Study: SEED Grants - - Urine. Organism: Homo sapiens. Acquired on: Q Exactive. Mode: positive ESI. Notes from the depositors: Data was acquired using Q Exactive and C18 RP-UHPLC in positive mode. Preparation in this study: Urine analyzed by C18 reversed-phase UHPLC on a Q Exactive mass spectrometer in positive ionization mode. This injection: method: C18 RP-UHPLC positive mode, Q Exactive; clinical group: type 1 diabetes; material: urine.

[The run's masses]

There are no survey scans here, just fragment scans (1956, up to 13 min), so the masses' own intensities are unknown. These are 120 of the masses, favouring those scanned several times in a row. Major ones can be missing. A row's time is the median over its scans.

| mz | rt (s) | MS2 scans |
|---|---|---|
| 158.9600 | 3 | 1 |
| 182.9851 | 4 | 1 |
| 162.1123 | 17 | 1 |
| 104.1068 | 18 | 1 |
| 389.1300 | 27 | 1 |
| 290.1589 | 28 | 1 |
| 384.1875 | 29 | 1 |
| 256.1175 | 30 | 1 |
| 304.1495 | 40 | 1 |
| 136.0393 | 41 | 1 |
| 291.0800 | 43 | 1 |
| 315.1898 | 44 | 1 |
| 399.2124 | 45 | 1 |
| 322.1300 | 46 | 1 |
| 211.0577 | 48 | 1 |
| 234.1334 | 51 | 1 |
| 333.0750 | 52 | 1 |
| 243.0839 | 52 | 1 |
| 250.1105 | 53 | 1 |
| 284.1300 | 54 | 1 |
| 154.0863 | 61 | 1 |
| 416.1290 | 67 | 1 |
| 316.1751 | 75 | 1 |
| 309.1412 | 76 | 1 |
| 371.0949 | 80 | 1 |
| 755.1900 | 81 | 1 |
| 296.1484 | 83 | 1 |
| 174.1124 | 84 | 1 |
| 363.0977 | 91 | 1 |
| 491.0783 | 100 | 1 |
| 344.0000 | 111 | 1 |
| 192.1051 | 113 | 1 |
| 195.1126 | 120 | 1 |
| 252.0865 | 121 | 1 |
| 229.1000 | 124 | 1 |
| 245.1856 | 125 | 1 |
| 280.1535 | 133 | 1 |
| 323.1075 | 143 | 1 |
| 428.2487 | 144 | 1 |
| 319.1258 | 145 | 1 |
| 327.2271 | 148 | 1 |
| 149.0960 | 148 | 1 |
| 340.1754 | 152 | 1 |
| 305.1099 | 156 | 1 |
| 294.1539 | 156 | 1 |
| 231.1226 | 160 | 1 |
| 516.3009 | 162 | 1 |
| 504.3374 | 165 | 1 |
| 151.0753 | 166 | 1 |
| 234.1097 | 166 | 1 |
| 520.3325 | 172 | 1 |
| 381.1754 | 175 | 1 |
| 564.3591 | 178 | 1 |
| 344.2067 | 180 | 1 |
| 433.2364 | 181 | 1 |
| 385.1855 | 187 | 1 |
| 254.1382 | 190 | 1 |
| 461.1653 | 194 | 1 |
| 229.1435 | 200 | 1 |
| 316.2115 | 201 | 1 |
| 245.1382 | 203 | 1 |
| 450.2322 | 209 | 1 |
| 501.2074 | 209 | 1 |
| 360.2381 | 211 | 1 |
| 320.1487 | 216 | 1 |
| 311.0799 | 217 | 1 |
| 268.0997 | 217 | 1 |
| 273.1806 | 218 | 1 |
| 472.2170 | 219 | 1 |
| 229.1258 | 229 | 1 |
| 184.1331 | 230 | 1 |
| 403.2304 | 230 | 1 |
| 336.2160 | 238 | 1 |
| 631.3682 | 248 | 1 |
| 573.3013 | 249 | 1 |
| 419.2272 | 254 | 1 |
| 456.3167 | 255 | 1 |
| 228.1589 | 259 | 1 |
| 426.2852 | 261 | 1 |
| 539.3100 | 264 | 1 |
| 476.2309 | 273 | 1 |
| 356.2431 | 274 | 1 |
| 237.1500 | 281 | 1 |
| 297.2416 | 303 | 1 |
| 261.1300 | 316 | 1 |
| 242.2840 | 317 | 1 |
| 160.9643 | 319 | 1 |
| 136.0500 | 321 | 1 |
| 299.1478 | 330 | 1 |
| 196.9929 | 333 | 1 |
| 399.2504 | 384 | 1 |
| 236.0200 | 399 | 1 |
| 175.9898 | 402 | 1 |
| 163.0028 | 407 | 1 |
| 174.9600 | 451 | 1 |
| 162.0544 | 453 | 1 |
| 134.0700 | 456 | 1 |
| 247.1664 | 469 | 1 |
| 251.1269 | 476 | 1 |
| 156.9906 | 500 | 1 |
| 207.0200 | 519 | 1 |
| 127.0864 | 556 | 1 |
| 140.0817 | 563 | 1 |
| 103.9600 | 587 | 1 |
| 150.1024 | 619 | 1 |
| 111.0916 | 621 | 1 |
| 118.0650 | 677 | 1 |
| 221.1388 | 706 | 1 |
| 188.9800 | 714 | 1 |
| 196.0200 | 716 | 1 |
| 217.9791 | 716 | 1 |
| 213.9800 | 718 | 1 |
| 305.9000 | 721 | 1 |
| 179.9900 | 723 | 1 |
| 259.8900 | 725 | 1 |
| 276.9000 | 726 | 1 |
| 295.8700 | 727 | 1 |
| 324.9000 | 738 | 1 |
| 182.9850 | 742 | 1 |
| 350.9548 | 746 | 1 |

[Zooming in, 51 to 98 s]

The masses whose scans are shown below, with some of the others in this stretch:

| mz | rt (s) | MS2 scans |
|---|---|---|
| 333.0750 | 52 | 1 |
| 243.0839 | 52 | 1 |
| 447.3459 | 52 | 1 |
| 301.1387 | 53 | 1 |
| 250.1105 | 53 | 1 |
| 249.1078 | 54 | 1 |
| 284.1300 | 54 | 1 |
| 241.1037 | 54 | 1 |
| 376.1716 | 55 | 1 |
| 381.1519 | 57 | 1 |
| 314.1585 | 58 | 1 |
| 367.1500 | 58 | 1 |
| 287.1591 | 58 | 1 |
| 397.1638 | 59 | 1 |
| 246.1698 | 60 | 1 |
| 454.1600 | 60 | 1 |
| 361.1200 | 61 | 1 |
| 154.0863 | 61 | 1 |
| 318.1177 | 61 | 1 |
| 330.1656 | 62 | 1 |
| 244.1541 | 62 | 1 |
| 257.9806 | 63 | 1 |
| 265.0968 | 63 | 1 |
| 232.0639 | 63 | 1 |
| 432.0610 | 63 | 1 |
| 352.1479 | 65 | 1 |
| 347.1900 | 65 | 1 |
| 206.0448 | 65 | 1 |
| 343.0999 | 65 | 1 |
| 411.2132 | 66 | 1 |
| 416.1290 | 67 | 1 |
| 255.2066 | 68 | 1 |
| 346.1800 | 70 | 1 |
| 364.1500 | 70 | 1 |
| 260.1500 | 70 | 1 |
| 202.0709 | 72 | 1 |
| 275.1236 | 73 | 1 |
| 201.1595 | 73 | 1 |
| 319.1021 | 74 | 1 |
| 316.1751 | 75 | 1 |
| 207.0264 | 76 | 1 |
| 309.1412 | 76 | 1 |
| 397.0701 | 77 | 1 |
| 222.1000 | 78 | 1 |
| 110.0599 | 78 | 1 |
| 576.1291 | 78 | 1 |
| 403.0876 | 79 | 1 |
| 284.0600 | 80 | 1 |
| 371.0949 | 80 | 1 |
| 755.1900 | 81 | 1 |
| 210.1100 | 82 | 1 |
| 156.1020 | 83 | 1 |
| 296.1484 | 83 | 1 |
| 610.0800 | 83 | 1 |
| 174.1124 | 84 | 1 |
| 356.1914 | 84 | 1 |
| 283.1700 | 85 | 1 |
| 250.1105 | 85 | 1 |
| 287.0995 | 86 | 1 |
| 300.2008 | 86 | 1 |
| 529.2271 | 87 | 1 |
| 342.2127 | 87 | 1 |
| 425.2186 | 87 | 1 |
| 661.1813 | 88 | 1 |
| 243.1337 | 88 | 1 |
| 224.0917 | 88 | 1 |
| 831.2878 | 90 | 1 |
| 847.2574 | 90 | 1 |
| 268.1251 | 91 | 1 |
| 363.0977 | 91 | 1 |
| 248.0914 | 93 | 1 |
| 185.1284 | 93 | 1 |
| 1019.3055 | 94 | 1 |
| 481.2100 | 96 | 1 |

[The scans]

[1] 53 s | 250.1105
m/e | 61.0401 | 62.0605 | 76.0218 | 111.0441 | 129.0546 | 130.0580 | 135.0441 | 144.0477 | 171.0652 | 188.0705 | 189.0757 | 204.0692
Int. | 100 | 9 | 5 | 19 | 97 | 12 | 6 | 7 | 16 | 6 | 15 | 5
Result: Best ion formula, uncertain: C10H20NO4S+. This scan alone may not settle the call. Confidence 0.79.
Peak assignments: 204.0692: C8H14NO3S+; 171.0652: C8H11O4+; 144.0477: C6H10NOS+; 135.0441: C8H7O2+; 129.0546: C6H9O3+; 111.0441: C6H7O2+; 76.0218: C2H6NS+; 62.0605: C2H8NO+

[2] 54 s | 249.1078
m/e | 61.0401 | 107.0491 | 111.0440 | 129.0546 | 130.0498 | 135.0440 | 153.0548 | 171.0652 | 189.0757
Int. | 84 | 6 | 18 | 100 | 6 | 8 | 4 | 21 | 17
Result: C9H17N2O6+; most likely C9H16N2O6 as [M+H]+. No structure assigned. Confidence 0.75.
Peak assignments: 189.0757: C8H13O5+; 171.0652: C8H11O4+; 153.0548: C8H9O3+; 135.0440: C8H7O2+; 130.0498: C5H8NO3+; 129.0546: C6H9O3+; 111.0440: C6H7O2+; 107.0491: C7H7O+

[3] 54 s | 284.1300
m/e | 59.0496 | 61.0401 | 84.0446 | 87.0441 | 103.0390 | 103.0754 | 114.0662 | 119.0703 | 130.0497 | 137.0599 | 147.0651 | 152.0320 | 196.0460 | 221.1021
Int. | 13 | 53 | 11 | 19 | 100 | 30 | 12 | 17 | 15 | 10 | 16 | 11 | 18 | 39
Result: Small ions: 137.0599 C8H9O2+, 130.0497 C5H8NO3+, 119.0703 C5H11O3+, 103.0754 C5H11O2+, 103.0390 C4H7O3+, 87.0441 C4H7O2+, 84.0446 C4H6NO+, 59.0496 C3H7O+.

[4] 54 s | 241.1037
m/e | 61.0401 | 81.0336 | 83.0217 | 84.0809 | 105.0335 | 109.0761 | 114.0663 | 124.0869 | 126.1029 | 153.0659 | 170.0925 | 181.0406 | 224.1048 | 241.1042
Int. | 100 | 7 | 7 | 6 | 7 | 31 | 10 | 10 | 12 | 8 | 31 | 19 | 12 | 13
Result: Losses from the precursor: C6H12O6 to 61.0401. Small ions: 170.0925 C7H12N3O2+, 114.0663 C4H8N3O+. Ranked ion formulas (unconfirmed): C8H13N6O3+, score 0.48.

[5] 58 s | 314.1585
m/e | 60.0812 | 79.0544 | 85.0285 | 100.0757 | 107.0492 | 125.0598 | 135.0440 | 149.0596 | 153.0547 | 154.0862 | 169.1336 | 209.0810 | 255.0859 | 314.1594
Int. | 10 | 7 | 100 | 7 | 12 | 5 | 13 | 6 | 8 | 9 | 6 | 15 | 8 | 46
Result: Composition C15H24NO6+; not identified further. Confidence 1.00. Class: Fatty Acyls.
Peak assignments: 314.1594: precursor; 255.0859: C12H15O6+; 209.0810: C11H13O4+; 154.0862: C8H12NO2+; 153.0547: C8H9O3+; 149.0596: C9H9O2+; 135.0440: C8H7O2+; 125.0598: C7H9O2+; 107.0492: C7H7O+; 100.0757: C5H10NO+; 85.0285: C4H5O2+; 79.0544: C6H7+; 60.0812: C3H10N+

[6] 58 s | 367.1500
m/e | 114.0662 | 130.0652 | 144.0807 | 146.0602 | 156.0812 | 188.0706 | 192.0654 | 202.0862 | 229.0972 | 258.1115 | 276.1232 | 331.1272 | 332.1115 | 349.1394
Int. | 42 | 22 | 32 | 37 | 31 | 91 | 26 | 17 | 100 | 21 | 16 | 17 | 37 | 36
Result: Likely 1-beta-D-Glucopyranosyl-L-tryptophan, NC(Cc1cn(C2OC(CO)C(O)C(O)C2O)c2ccccc12)C(=O)O or a close isomer (C17H22N2O7, [M+H]+). Confidence 0.84.
Peak assignments: 349.1394: C17H21N2O6+; 332.1115: C17H18NO6+; 276.1232: C15H18NO4+; 258.1115: C15H16NO3+; 229.0972: C13H13N2O2+; 202.0862: C12H12NO2+; 192.0654: C10H10NO3+; 188.0706: C11H10NO2+; 156.0812: C11H10N+; 146.0602: C9H8NO+; 144.0807: C10H10N+; 130.0652: C9H8N+

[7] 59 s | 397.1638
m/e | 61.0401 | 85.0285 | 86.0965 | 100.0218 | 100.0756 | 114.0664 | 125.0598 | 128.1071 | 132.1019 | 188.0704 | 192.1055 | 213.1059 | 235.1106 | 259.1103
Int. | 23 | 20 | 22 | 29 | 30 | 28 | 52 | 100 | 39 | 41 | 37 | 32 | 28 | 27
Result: Losses from the precursor: C6H10O5 to 235.1106. Small ions: 132.1019 C6H14NO2+, 128.1071 C7H14NO+, 125.0598 C7H9O2+, 114.0664 C4H8N3O+, 100.0756 C5H10NO+, 86.0965 C5H12N+, 85.0285 C4H5O2+. Commonly read as 86.0965 (leucine or isoleucine immonium), though other structures fit. Ranked ion formulas (unconfirmed): C15H29N2O8S+, score 0.16.

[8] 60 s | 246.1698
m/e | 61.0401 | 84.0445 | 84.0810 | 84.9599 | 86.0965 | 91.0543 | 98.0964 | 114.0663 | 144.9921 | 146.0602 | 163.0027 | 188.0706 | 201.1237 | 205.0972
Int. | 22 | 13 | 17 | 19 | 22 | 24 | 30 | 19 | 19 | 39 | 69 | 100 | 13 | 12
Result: Best ion formula, uncertain: C12H24NO4+. Some main peaks are unassigned, so the spectrum may be mixed.

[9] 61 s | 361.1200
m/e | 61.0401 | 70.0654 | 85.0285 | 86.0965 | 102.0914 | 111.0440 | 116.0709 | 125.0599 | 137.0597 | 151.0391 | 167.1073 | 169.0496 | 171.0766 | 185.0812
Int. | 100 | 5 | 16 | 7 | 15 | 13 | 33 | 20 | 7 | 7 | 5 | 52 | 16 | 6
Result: Small ions: 171.0766 C7H11N2O3+, 169.0496 C8H9O4+, 125.0599 C7H9O2+, 116.0709 C5H10NO2+, 111.0440 C6H7O2+, 102.0914 C5H12NO+, 86.0965 C5H12N+, 85.0285 C4H5O2+, 70.0654 C4H8N+.

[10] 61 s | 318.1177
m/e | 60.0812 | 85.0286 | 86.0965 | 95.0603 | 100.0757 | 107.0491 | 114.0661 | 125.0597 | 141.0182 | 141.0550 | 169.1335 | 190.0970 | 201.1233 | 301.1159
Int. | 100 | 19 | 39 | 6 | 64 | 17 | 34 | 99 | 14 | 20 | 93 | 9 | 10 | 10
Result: Composition C13H20NO8+; not identified further. Confidence 0.95. Class: Organooxygen compounds. This scan alone may not settle the call.
Peak assignments: 141.0550: C7H9O3+; 141.0182: C6H5O4+; 125.0597: C7H9O2+; 107.0491: C7H7O+; 85.0286: C4H5O2+

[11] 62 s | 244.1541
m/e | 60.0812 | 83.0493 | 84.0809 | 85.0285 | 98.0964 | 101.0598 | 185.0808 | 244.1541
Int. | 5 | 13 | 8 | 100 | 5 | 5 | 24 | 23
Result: Composition C12H22NO4+; not identified further. Confidence 1.00. Class: Fatty Acyls.
Peak assignments: 244.1541: precursor; 185.0808: C9H13O4+; 101.0598: C5H9O2+; 98.0964: C6H12N+; 85.0285: C4H5O2+; 84.0809: C5H10N+; 83.0493: C5H7O+; 60.0812: C3H10N+

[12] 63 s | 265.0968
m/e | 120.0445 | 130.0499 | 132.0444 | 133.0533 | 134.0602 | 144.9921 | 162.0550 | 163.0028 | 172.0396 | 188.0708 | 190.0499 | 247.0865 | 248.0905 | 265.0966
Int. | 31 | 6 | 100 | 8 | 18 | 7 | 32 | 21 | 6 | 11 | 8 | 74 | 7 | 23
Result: C16H13N2O2+; most likely C16H12N2O2 as [M+H]+. No structure assigned. Confidence 0.97.
Peak assignments: 265.0966: precursor; 247.0865: C16H11N2O+; 188.0708: C11H10NO2+; 172.0396: C10H6NO2+; 162.0550: C9H8NO2+; 134.0602: C8H8NO+; 132.0444: C8H6NO+; 120.0445: C7H6NO+
Candidates for C16H12N2O2 [M+H]+, with the chance of each: 2-(3-oxo-1,2-dihydroindol-2-yl)-1,2-dihydroindol-3-one, O=C1c2ccccc2NC1C1Nc2ccccc2C1=O 0.11; 1-(3-oxo-1,2-dihydroindol-2-yl)-2H-indol-3-one, O=C1CN(C2Nc3ccccc3C2=O)c2ccccc21 0.03; none of these 0.86

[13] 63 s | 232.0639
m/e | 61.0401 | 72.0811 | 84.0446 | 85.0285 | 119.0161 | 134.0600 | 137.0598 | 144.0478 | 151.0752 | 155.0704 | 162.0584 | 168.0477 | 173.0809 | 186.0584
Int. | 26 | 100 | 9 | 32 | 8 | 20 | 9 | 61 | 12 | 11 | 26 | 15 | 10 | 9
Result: Composition C9H14NO4S+; not identified further. Confidence 0.93.
Peak assignments: 186.0584: C8H12NO2S+; 173.0809: C8H13O4+; 168.0477: C8H10NOS+; 162.0584: C6H12NO2S+; 155.0704: C8H11O3+; 151.0752: C9H11O2+; 144.0478: C6H10NOS+; 137.0598: C8H9O2+; 134.0600: C8H8NO+; 119.0161: C4H7O2S+; 85.0285: C4H5O2+; 84.0446: C4H6NO+; 72.0811: C4H10N+
Candidates for C9H15NO5S [M+H-H2O]+, with the chance of each: CC(=O)NC(CSCC(C)C(=O)O)C(=O)O 0.07; CC(=O)NC(CSCCCC(=O)O)C(=O)O (in silico) 0.03; none of these 0.90

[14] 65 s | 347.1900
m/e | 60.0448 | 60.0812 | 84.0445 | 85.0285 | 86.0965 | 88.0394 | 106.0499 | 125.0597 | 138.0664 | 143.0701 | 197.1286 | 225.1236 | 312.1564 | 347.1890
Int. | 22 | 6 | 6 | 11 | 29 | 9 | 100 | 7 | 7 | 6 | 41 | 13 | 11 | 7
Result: Small ions: 143.0701 C7H11O3+, 138.0664 C6H8N3O+, 125.0597 C7H9O2+, 106.0499 C3H8NO3+, 88.0394 C3H6NO2+, 86.0965 C5H12N+, 85.0285 C4H5O2+, 84.0445 C4H6NO+, 60.0812 C3H10N+, 60.0448 C2H6NO+. Commonly read as 86.0965 (leucine or isoleucine immonium), though other structures fit.

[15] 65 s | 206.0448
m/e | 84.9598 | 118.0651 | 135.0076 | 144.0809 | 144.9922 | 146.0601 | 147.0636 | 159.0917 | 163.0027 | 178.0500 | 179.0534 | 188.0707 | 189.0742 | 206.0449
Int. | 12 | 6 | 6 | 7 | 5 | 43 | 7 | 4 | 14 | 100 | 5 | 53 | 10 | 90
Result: C10H8NO4+; most likely C10H7NO4 as [M+H]+. No structure assigned. Confidence 0.97.
Peak assignments: 206.0449: precursor; 178.0500: C9H8NO3+; 118.0651: C8H8N+
Candidates for C10H7NO4 [M+H]+, with the chance of each: xanthurenic acid, O=C(O)c1cc(O)c2cccc(O)c2n1 0.22; 6-hydroxykynurenic acid, O=C(O)c1cc(=O)c2cc(O)ccc2[nH]1 0.04; none of these 0.74

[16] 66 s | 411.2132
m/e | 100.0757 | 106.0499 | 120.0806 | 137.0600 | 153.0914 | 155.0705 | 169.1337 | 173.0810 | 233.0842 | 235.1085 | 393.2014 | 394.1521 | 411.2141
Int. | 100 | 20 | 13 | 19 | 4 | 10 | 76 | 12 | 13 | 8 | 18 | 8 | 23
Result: Small ions: 173.0810 C8H13O4+, 169.1337 C9H17N2O+, 155.0705 C8H11O3+, 137.0600 C8H9O2+, 120.0806 C8H10N+, 106.0499 C3H8NO3+, 100.0757 C5H10NO+. Ranked ion formulas (unconfirmed): C20H31N2O7+, score 0.45; C21H27N6O3+, score 0.16.

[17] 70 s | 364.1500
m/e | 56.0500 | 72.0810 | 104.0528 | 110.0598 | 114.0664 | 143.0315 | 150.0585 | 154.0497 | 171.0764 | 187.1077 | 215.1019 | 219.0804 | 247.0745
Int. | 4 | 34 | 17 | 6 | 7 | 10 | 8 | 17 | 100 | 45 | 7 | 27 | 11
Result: C17H22N3O6+; most likely C17H21N3O6 as [M+H]+. No structure assigned. Confidence 0.77.
Peak assignments: 247.0745: C15H9N3O+•; 219.0804: C16H11O+; 215.1019: C9H15N2O4+; 187.1077: C8H15N2O3+; 171.0764: C7H11N2O3+; 154.0497: C7H8NO3+; 114.0664: C4H8N3O+; 110.0598: C6H8NO+; 72.0810: C4H10N+; 56.0500: C3H6N+

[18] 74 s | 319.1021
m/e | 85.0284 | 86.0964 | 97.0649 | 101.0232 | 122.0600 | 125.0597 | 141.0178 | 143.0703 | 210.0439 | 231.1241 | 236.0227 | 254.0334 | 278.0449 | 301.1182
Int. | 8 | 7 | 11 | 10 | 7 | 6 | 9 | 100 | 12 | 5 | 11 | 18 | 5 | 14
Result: Best ion formula, uncertain: C13H19O9+. Confidence 0.59.
Peak assignments: 143.0703: C7H11O3+; 141.0178: C6H5O4+; 125.0597: C7H9O2+; 101.0232: C4H5O3+; 97.0649: C6H9O+; 85.0284: C4H5O2+

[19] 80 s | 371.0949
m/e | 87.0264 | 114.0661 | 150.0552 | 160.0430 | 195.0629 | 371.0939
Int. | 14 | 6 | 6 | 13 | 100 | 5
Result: Best ion formula, uncertain: C14H20NaO10+. This ion alone may not settle the call. Confidence 0.67.
Peak assignments: 371.0939: precursor; 195.0629: C8H12NaO4+

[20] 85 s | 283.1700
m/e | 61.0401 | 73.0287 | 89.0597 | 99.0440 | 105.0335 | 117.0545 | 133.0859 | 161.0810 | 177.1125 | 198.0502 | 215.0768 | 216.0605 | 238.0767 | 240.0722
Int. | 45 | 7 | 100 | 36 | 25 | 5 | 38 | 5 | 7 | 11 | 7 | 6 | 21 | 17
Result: Small ions: 133.0859 C6H13O3+, 99.0440 C5H7O2+, 89.0597 C4H9O2+, 73.0287 C3H5O2+. Commonly read as 133.0859 (polyethylene glycol unit), 89.0597 (polyethylene glycol unit), though other structures fit.

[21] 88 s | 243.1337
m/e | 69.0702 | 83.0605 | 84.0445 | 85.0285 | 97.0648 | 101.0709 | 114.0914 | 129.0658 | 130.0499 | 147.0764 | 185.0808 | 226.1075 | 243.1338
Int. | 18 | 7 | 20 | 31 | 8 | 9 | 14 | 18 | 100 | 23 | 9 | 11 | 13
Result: C11H19N2O4+; most likely C11H18N2O4 as [M+H]+. No structure assigned. Confidence 0.73. Class: Carboxylic acids and derivatives.
Peak assignments: 243.1338: precursor; 226.1075: C11H16NO4+; 185.0808: C9H13O4+; 147.0764: C5H11N2O3+; 130.0499: C5H8NO3+; 129.0658: C5H9N2O2+; 114.0914: C6H12NO+; 101.0709: C4H9N2O+; 97.0648: C6H9O+; 85.0285: C4H5O2+; 84.0445: C4H6NO+; 83.0605: C4H7N2+; 69.0702: C5H9+

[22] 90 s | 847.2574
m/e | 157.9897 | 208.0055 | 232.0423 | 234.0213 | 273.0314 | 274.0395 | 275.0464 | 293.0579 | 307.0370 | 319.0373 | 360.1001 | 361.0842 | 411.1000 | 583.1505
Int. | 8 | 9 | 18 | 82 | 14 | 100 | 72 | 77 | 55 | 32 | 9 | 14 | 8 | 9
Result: Tentatively N6-Threonylcarbamoyladenosine, CC(O)C(NC(=O)Nc1ncnc2c1ncn2C1OC(CO)C(O)C1O)C(=O)O or a related isomer (C15H20N6O8, [2M+Na]+). This ion alone may not settle the call. Confidence 0.51.

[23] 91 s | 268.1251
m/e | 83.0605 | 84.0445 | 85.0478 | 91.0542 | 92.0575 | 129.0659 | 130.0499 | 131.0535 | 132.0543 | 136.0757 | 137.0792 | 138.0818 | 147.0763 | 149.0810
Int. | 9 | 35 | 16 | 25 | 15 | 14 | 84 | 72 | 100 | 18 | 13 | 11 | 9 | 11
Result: Small ions: 149.0810 C6H13O4+, 147.0763 C5H11N2O3+, 130.0499 C5H8NO3+, 129.0659 C5H9N2O2+, 84.0445 C4H6NO+, 83.0605 C4H7N2+. Commonly read as 84.0445 (glutamate or glutamine fragment), though other structures fit.

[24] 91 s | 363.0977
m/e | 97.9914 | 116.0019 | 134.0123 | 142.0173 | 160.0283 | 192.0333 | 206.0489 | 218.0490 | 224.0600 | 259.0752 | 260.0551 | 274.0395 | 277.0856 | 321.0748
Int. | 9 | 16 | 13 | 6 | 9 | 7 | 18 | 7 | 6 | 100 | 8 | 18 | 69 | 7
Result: Reads as calcium adduct ion (CaC14H19N4O5+). Confidence 0.53.

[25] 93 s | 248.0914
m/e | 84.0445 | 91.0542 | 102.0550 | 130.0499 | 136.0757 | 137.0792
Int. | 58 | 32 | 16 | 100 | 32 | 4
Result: Tentatively N-Phenylacetylglutamic acid, O=C(O)CCC(NC(=O)Cc1ccccc1)C(=O)O or a related isomer (C13H15NO5, [M+H-H2O]+). Confidence 0.63. Class: Carboxylic acids and derivatives.
Peak assignments: 136.0757: C8H10NO+; 130.0499: C5H8NO3+; 102.0550: C4H8NO2+; 91.0542: C7H7+; 84.0445: C4H6NO+
Candidates for C13H15NO5 [M+H-H2O]+, with the chance of each: N-Phenylacetylglutamic acid, O=C(O)CCC(NC(=O)Cc1ccccc1)C(=O)O 0.45; none of these 0.55

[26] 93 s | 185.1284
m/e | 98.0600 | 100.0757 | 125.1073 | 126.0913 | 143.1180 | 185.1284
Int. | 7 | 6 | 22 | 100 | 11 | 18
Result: Composition C9H17N2O2+; not identified further. Confidence 1.00.
Peak assignments: 185.1284: precursor; 143.1180: C7H15N2O+; 126.0913: C7H12NO+; 125.1073: C7H13N2+; 100.0757: C5H10NO+; 98.0600: C5H8NO+

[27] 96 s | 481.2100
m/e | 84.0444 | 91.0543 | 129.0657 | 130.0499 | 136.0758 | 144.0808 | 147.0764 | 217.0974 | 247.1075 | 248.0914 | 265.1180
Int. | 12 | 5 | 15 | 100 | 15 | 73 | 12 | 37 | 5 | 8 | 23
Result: Small ions: 147.0764 C5H11N2O3+, 144.0808 C10H10N+, 136.0758 C8H10NO+, 130.0499 C5H8NO3+, 129.0657 C5H9N2O2+, 84.0444 C4H6NO+. Commonly read as 136.0758 (tyrosine immonium), though other structures fit.

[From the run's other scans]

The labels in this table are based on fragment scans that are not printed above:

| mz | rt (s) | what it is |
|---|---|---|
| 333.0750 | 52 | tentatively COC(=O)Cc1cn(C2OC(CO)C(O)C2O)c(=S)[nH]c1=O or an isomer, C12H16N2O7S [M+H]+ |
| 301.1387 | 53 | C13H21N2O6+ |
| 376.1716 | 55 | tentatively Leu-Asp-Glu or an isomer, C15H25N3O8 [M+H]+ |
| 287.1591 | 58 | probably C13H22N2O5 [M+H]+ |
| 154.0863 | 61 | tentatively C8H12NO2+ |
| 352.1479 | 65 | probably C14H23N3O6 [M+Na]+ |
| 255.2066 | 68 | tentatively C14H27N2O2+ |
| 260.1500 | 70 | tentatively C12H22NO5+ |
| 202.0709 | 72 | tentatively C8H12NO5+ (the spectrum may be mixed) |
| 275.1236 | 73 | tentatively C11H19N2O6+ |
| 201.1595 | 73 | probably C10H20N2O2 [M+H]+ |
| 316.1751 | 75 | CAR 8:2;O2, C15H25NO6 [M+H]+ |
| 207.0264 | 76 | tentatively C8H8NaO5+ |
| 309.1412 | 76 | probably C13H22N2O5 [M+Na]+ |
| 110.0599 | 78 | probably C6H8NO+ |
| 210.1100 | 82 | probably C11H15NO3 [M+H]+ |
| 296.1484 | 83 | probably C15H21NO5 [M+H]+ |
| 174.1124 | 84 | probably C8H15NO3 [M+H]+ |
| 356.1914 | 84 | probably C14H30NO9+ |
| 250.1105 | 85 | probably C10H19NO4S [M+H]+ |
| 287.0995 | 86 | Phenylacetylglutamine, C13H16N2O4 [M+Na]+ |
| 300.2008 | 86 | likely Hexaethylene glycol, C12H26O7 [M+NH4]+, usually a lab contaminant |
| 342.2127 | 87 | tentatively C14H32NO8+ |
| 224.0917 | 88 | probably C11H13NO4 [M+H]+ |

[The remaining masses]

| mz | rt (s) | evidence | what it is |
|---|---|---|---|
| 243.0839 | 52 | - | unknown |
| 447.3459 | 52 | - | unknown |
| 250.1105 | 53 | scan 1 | tentatively C10H20NO4S+ |
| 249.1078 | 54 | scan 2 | probably C9H16N2O6 [M+H]+ |
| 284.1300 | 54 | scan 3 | unknown |
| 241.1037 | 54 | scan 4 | unknown |
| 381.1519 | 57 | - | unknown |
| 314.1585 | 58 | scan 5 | C15H24NO6+ |
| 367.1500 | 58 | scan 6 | likely 1-beta-D-Glucopyranosyl-L-tryptophan or an isomer, C17H22N2O7 [M+H]+ |
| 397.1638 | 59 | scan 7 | unknown |
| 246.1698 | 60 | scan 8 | tentatively C12H24NO4+ (the spectrum may be mixed) |
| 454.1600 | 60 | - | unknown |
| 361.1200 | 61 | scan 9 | unknown |
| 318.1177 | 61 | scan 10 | probably C13H20NO8+ |
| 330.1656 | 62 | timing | probably [M+H]+ of the molecule that gives 352.1479 (C14H23N3O6) |
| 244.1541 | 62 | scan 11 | C12H22NO4+ |
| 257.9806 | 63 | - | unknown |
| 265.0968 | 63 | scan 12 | probably C16H12N2O2 [M+H]+ |
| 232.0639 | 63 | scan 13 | C9H14NO4S+ |
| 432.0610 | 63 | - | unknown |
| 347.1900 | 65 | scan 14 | unknown |
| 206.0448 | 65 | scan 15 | probably C10H7NO4 [M+H]+ |
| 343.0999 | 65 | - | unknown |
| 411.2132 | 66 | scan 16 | unknown |
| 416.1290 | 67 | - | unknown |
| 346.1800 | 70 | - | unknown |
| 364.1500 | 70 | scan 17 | probably C17H21N3O6 [M+H]+ |
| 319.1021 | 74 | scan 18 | tentatively C13H19O9+ |
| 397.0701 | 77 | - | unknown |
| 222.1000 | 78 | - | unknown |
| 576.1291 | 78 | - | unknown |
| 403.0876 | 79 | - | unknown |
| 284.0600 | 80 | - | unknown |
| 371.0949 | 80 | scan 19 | tentatively C14H20NaO10+ |
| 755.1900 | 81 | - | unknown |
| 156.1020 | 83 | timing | probably [M+H-H2O]+ of the molecule that gives 174.1124 (C8H15NO3) |
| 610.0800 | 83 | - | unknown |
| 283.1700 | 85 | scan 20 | unknown |
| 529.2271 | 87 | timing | probably [2M+H]+ of the molecule that gives 287.0995 (Phenylacetylglutamine) |
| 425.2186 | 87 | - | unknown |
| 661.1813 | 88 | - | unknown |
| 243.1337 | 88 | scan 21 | probably C11H18N2O4 [M+H]+ |
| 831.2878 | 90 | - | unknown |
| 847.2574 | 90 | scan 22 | tentatively N6-Threonylcarbamoyladenosine or an isomer, C15H20N6O8 [2M+Na]+ |
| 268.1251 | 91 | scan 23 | unknown |
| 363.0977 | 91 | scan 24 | probably a calcium adduct ion |
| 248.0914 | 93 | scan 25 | tentatively N-Phenylacetylglutamic acid or an isomer, C13H15NO5 [M+H-H2O]+ |
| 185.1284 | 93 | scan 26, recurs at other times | C9H17N2O2+ (perhaps background, or a peak's tail) |
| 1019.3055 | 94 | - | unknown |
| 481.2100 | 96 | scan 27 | unknown |

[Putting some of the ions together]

- At 65 s, 2 masses probably come from one molecule, C14H23N3O6: 352.1479 [M+Na]+ and 330.1656 [M+H]+.
- At 84 s, 2 masses probably come from one molecule, C8H15NO3: 174.1124 [M+H]+ and 156.1020 [M+H-H2O]+.
- At 86 s, 2 masses probably come from one molecule, Phenylacetylglutamine (C13H16N2O4): 287.0995 [M+Na]+ and 529.2271 [2M+H]+.